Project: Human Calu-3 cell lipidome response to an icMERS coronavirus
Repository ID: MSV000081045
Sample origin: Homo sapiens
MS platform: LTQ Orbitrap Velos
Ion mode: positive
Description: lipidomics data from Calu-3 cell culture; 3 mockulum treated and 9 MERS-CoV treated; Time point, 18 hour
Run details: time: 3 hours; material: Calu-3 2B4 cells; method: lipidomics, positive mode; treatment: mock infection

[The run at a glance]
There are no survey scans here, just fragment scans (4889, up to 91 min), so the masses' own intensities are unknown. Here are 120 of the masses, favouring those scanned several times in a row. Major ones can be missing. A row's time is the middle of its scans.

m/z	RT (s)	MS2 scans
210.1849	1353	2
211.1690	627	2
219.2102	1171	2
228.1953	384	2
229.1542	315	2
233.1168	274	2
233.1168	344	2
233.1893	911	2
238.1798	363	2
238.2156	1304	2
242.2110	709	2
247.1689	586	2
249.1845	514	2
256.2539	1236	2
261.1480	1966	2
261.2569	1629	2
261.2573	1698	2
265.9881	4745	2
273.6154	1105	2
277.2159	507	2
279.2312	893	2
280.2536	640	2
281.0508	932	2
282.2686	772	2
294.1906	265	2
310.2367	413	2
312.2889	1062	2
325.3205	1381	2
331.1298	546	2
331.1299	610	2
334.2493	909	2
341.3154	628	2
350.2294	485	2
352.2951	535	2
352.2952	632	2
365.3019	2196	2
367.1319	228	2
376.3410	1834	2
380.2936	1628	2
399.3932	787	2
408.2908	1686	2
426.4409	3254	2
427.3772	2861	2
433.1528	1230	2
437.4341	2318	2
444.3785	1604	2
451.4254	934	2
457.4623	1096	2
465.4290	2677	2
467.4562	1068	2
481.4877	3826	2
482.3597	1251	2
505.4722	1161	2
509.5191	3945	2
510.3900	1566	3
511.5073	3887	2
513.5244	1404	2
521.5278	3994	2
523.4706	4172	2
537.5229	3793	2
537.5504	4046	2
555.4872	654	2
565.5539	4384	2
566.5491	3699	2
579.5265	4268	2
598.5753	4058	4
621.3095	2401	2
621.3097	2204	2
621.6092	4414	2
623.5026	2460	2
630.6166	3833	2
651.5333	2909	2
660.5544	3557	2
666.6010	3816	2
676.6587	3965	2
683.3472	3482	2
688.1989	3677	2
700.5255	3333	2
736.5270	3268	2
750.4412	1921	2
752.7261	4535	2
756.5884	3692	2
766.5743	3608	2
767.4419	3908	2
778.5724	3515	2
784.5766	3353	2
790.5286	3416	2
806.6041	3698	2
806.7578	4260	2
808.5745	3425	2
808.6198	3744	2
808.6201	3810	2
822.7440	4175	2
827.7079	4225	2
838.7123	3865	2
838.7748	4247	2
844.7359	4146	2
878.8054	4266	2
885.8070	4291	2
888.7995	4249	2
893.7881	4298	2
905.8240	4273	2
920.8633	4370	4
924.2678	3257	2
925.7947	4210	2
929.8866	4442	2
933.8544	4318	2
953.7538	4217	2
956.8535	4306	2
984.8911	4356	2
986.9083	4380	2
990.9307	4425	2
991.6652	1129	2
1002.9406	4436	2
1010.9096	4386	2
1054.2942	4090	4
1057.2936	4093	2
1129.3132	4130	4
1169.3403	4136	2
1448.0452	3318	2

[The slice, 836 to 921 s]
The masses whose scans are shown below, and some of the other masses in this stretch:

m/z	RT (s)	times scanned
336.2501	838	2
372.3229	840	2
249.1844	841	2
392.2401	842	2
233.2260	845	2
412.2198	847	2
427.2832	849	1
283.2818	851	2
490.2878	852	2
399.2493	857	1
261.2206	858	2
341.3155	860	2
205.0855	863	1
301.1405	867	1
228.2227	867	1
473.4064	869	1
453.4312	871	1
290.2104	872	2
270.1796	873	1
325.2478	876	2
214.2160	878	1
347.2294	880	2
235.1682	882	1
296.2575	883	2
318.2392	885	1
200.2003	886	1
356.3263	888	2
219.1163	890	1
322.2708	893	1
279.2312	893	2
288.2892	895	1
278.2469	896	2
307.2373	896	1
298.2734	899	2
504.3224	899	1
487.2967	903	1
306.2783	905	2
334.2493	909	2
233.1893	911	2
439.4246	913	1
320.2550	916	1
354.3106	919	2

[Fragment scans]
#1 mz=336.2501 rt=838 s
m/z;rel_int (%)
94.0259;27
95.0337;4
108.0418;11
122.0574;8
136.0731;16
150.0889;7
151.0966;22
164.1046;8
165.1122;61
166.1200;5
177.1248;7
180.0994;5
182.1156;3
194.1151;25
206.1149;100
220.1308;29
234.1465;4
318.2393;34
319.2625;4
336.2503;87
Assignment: Candidate ion formulas, none certain: C18H35NNaO3+ 0.17. Mass differences fit H2O to 318.2393. Low-mass fragments fit 165.1122 C7H17O4+, 151.0966 C6H15O4+.

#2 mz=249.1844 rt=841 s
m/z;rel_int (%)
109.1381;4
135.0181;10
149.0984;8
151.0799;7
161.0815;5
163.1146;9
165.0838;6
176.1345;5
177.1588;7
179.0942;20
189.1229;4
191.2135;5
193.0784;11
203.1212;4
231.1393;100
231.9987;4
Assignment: Ion formula C16H25O2+; adduct and structure open. This scan alone may not settle the call. Much of the strong signal is not assigned to this ion.

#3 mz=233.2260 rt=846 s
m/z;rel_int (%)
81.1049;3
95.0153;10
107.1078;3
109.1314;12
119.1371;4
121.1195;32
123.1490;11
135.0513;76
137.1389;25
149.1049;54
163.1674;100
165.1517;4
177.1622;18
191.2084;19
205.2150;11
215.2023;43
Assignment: Ion formula C17H29+; adduct and structure open. This scan alone may not settle the call. Much of the strong signal is not assigned to this ion.

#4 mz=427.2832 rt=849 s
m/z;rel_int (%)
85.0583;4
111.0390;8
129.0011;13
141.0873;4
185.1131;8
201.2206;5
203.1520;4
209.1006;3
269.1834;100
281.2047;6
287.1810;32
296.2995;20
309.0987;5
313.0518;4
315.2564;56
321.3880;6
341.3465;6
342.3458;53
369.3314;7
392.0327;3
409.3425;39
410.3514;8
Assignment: Tentative composition C27H39O4+. This scan alone may not settle the call. Much of the strong signal is not assigned to this ion.

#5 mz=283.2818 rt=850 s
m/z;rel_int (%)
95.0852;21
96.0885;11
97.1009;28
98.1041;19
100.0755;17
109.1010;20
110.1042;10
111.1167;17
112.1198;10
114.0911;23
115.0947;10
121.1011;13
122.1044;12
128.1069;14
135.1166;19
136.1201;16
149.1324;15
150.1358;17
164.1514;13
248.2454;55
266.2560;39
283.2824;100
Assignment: Tentative composition C18H36NO+. What was isolated is the M+1 isotope of that ion.

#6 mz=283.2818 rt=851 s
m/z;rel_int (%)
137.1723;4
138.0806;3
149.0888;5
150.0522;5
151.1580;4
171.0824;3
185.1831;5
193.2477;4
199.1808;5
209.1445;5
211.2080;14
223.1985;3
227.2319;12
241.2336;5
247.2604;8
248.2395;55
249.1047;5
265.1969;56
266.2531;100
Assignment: Tentative composition C18H36NO+. What was isolated is the M+1 isotope of that ion.

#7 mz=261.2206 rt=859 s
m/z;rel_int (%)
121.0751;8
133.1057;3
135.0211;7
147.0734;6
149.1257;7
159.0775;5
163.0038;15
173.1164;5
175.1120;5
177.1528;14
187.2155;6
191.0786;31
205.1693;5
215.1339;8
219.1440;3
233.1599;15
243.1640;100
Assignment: Ion formula C18H29O+; adduct and structure open. This scan alone may not settle the call. Much of the strong signal is not assigned to this ion.

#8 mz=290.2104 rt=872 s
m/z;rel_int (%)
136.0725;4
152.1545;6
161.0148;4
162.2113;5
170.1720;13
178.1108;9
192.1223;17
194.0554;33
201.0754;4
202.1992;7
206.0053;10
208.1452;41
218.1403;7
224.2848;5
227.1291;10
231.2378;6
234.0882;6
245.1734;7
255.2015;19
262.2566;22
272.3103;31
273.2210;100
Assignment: Tentative composition C18H28NO2+. Much of the strong signal is not assigned to this ion.

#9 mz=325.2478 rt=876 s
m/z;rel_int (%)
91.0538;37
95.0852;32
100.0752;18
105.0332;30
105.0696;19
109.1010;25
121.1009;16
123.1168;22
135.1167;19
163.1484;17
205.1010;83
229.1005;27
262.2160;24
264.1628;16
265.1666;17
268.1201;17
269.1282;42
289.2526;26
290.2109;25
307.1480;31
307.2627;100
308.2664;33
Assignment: Tentative composition C18H33N2O3+. This scan alone may not settle the call.

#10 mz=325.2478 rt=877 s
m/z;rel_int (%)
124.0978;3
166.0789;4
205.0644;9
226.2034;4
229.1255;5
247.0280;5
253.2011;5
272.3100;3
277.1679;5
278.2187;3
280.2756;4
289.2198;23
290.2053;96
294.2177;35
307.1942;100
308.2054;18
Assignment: Tentative composition C18H33N2O3+. This scan alone may not settle the call. Much of the strong signal is not assigned to this ion.

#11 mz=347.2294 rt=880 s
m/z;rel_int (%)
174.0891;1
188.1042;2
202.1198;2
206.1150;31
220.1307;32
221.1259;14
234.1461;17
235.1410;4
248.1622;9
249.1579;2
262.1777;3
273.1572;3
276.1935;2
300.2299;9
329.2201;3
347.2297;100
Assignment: Tentative composition C18H32N2NaO3+.
Annotated peaks: 347.2297 C18H32N2NaO3+ precursor; 329.2201 C18H30N2NaO2+ (H2O lost); 276.1935 C15H27NNaO2+ (C3H5NO lost); 273.1572 C14H22N2NaO2+ (C4H10O lost); 262.1777 C14H25NNaO2+ (C4H7NO lost); 249.1579 C12H22N2NaO2+ (C6H10O lost); 248.1622 C13H23NNaO2+ (C5H9NO lost); 235.1410 C11H20N2NaO2+; 234.1461 C12H21NNaO2+; 221.1259 C10H18N2NaO2+; 220.1307 C11H19NNaO2+; 206.1150 C10H17NNaO2+; 202.1198 C11H17NNaO+; 188.1042 C10H15NNaO+

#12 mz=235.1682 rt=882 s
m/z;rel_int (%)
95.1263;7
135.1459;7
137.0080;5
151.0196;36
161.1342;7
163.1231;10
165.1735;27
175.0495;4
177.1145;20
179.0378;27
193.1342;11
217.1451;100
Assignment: Tentative composition C15H23O2+. This scan alone may not settle the call. Much of the strong signal is not assigned to this ion.

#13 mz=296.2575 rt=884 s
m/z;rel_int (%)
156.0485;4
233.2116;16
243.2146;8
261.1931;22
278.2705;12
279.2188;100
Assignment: Ion formula C18H34NO2+; adduct and structure open. This scan alone may not settle the call.

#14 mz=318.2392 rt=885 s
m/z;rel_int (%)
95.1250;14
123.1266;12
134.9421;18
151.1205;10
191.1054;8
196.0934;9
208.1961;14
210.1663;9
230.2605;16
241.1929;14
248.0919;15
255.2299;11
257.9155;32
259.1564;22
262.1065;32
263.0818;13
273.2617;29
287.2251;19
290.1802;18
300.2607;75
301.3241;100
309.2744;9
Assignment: Ion formula C18H33NNaO2+; adduct and structure open. Another ion of the same compound would help confirm this. Much of the strong signal is not assigned to this ion.

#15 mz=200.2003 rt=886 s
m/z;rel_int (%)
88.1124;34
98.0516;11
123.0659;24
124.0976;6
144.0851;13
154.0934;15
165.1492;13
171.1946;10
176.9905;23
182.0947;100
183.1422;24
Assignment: C12H26NO+; most likely C12H25NO as [M+H]+. No structure assigned. Much of the strong signal is not assigned to this ion.

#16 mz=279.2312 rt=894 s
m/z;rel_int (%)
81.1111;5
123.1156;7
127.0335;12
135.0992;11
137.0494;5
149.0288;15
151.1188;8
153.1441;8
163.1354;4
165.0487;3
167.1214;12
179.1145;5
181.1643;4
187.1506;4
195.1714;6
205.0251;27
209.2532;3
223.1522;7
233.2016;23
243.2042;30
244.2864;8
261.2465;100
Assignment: Ion formula C18H31O2+; adduct and structure open. This scan alone may not settle the call. Much of the strong signal is not assigned to this ion.

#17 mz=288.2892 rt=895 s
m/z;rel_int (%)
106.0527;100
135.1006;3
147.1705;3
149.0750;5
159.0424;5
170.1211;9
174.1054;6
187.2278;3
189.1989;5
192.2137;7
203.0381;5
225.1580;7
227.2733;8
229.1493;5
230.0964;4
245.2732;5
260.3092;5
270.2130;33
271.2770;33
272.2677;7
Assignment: Tentative composition C17H38NO2+. Much of the strong signal is not assigned to this ion.

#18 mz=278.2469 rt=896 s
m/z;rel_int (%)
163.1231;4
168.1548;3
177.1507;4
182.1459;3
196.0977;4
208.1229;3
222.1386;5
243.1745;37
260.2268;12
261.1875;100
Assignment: Ion formula C18H32NO+; adduct and structure open. This scan alone may not settle the call. Much of the strong signal is not assigned to this ion.

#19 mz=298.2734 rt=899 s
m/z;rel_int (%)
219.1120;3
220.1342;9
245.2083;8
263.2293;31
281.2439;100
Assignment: Tentative composition C18H36NO2+.

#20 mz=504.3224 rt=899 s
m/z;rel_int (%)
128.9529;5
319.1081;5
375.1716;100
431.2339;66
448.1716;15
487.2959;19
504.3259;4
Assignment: Tentative composition C29H47NO4P+.
Structure candidates for C29H43O4P [M+NH4]+, most likely first: CC(C)(C)c1cc2c(c(C(C)(C)C)c1)OP(=O)(O)Oc1c(cc(C(C)(C)C)cc1C(C)(C)C)C2 0.47; other 0.53
Annotated peaks: 504.3259 C29H47NO4P+ precursor; 487.2959 C29H44O4P+ (NH3 lost); 431.2339 C25H36O4P+ (C4H11N lost); 375.1716 C21H28O4P+; 319.1081 C17H20O4P+

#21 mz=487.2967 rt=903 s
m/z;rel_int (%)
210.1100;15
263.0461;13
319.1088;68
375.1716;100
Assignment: Tentatively CC(C)(C)c1cc2c(c(C(C)(C)C)c1)OP(=O)(O)Oc1c(cc(C(C)(C)C)cc1C(C)(C)C)C2 (C29H43O4P, [M+H]+).
Structure candidates for C29H43O4P [M+H]+, most likely first: CC(C)(C)c1cc2c(c(C(C)(C)C)c1)OP(=O)(O)Oc1c(cc(C(C)(C)C)cc1C(C)(C)C)C2 0.53; CC(C)(C)c1ccc2c(C(C)(C)C)c1Cc1c(C(C)(C)C)ccc(c1C(C)(C)C)OP(=O)(O)O2 0.04; COP1(=O)Oc2c(cc(C(C)(C)C)cc2C(C)(C)C)-c2cc(C(C)(C)C)cc(C(C)(C)C)c2O1 0.04; CC(C)(C)c1cc2c(c(C(C)(C)C)c1)Cc1c(cc(C(C)(C)C)cc1C(C)(C)C)OP(=O)(O)O2 0.04; other 0.35
Annotated peaks: 375.1716 C21H28O4P+; 319.1088 C17H20O4P+; 263.0461 C13H12O4P+

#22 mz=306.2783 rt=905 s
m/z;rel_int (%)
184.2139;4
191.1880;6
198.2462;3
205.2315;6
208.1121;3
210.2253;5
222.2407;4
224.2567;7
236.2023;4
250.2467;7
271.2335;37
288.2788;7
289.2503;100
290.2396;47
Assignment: Ion formula C20H36NO+; adduct and structure open. This scan alone may not settle the call.

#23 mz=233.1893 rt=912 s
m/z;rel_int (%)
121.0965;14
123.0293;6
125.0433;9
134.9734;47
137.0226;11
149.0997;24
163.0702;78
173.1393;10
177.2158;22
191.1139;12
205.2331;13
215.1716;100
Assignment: Ion formula C16H25O+; adduct and structure open. This scan alone may not settle the call. Much of the strong signal is not assigned to this ion.

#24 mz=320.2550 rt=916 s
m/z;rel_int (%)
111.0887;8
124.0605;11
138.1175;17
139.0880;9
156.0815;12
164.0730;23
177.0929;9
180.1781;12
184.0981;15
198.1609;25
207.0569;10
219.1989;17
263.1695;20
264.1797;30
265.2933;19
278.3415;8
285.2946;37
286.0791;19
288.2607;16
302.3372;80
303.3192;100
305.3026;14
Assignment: Tentative composition C18H35NNaO2+. Another ion of the same compound would help confirm this. Much of the strong signal is not assigned to this ion.

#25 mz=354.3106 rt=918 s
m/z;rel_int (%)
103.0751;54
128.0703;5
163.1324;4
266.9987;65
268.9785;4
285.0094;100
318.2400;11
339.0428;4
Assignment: Likely siloxane background ion.

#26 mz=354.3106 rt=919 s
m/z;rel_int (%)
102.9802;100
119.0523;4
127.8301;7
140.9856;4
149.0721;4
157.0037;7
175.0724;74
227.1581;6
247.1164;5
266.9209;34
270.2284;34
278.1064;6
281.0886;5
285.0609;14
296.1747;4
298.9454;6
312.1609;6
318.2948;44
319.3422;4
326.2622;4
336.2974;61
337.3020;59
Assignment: Likely siloxane background ion. This scan alone may not settle the call.

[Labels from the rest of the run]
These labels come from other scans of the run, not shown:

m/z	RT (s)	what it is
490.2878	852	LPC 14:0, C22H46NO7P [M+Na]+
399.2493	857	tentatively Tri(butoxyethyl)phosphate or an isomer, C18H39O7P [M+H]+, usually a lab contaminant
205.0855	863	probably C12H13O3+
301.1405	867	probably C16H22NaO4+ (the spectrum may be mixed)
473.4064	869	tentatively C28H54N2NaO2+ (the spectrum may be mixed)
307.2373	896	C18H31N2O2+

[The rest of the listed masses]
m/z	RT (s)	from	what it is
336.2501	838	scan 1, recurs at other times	no label (perhaps background, or a peak's tail)
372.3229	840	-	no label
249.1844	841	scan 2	probably C16H25O2+ (the spectrum may be mixed)
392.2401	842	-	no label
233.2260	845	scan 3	probably C17H29+ (the spectrum may be mixed)
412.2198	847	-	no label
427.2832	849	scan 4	tentatively C27H39O4+ (the spectrum may be mixed)
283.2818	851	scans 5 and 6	perhaps an isotope peak of C18H36NO+
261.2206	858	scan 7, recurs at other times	probably C18H29O+ (the spectrum may be mixed) (perhaps background, or a peak's tail)
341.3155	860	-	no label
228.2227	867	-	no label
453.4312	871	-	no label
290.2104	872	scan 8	tentatively C18H28NO2+ (the spectrum may be mixed)
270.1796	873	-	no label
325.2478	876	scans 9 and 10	tentatively C18H33N2O3+
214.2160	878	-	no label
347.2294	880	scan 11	tentatively C18H32N2NaO3+
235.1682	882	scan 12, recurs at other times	tentatively C15H23O2+ (the spectrum may be mixed) (perhaps background, or a peak's tail)
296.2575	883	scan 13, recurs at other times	probably C18H34NO2+ (perhaps background, or a peak's tail)
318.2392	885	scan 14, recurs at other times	probably C18H33NNaO2+ (the spectrum may be mixed) (perhaps background, or a peak's tail)
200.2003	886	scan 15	probably C12H25NO [M+H]+ (the spectrum may be mixed)
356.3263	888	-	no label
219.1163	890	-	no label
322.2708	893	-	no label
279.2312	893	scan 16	probably C18H31O2+ (the spectrum may be mixed)
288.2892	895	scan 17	tentatively C17H38NO2+ (the spectrum may be mixed)
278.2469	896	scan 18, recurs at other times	probably C18H32NO+ (the spectrum may be mixed) (perhaps background, or a peak's tail)
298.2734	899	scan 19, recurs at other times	tentatively C18H36NO2+ (perhaps background, or a peak's tail)
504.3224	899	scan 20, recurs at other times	tentatively C29H47NO4P+ (perhaps background, or a peak's tail)
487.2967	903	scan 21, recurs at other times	tentatively CC(C)(C)c1cc2c(c(C(C)(C)C)c1)OP(=O)(O)Oc1c(cc(C(C)(C)C)cc1C(C)(C)C)C2, C29H43O4P [M+H]+, usually a lab contaminant (perhaps background, or a peak's tail)
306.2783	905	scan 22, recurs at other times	probably C20H36NO+ (perhaps background, or a peak's tail)
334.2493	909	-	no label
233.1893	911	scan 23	probably C16H25O+ (the spectrum may be mixed)
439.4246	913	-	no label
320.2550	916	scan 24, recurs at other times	tentatively C18H35NNaO2+ (the spectrum may be mixed) (perhaps background, or a peak's tail)
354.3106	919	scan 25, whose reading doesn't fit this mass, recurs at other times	no label (perhaps background, or a peak's tail)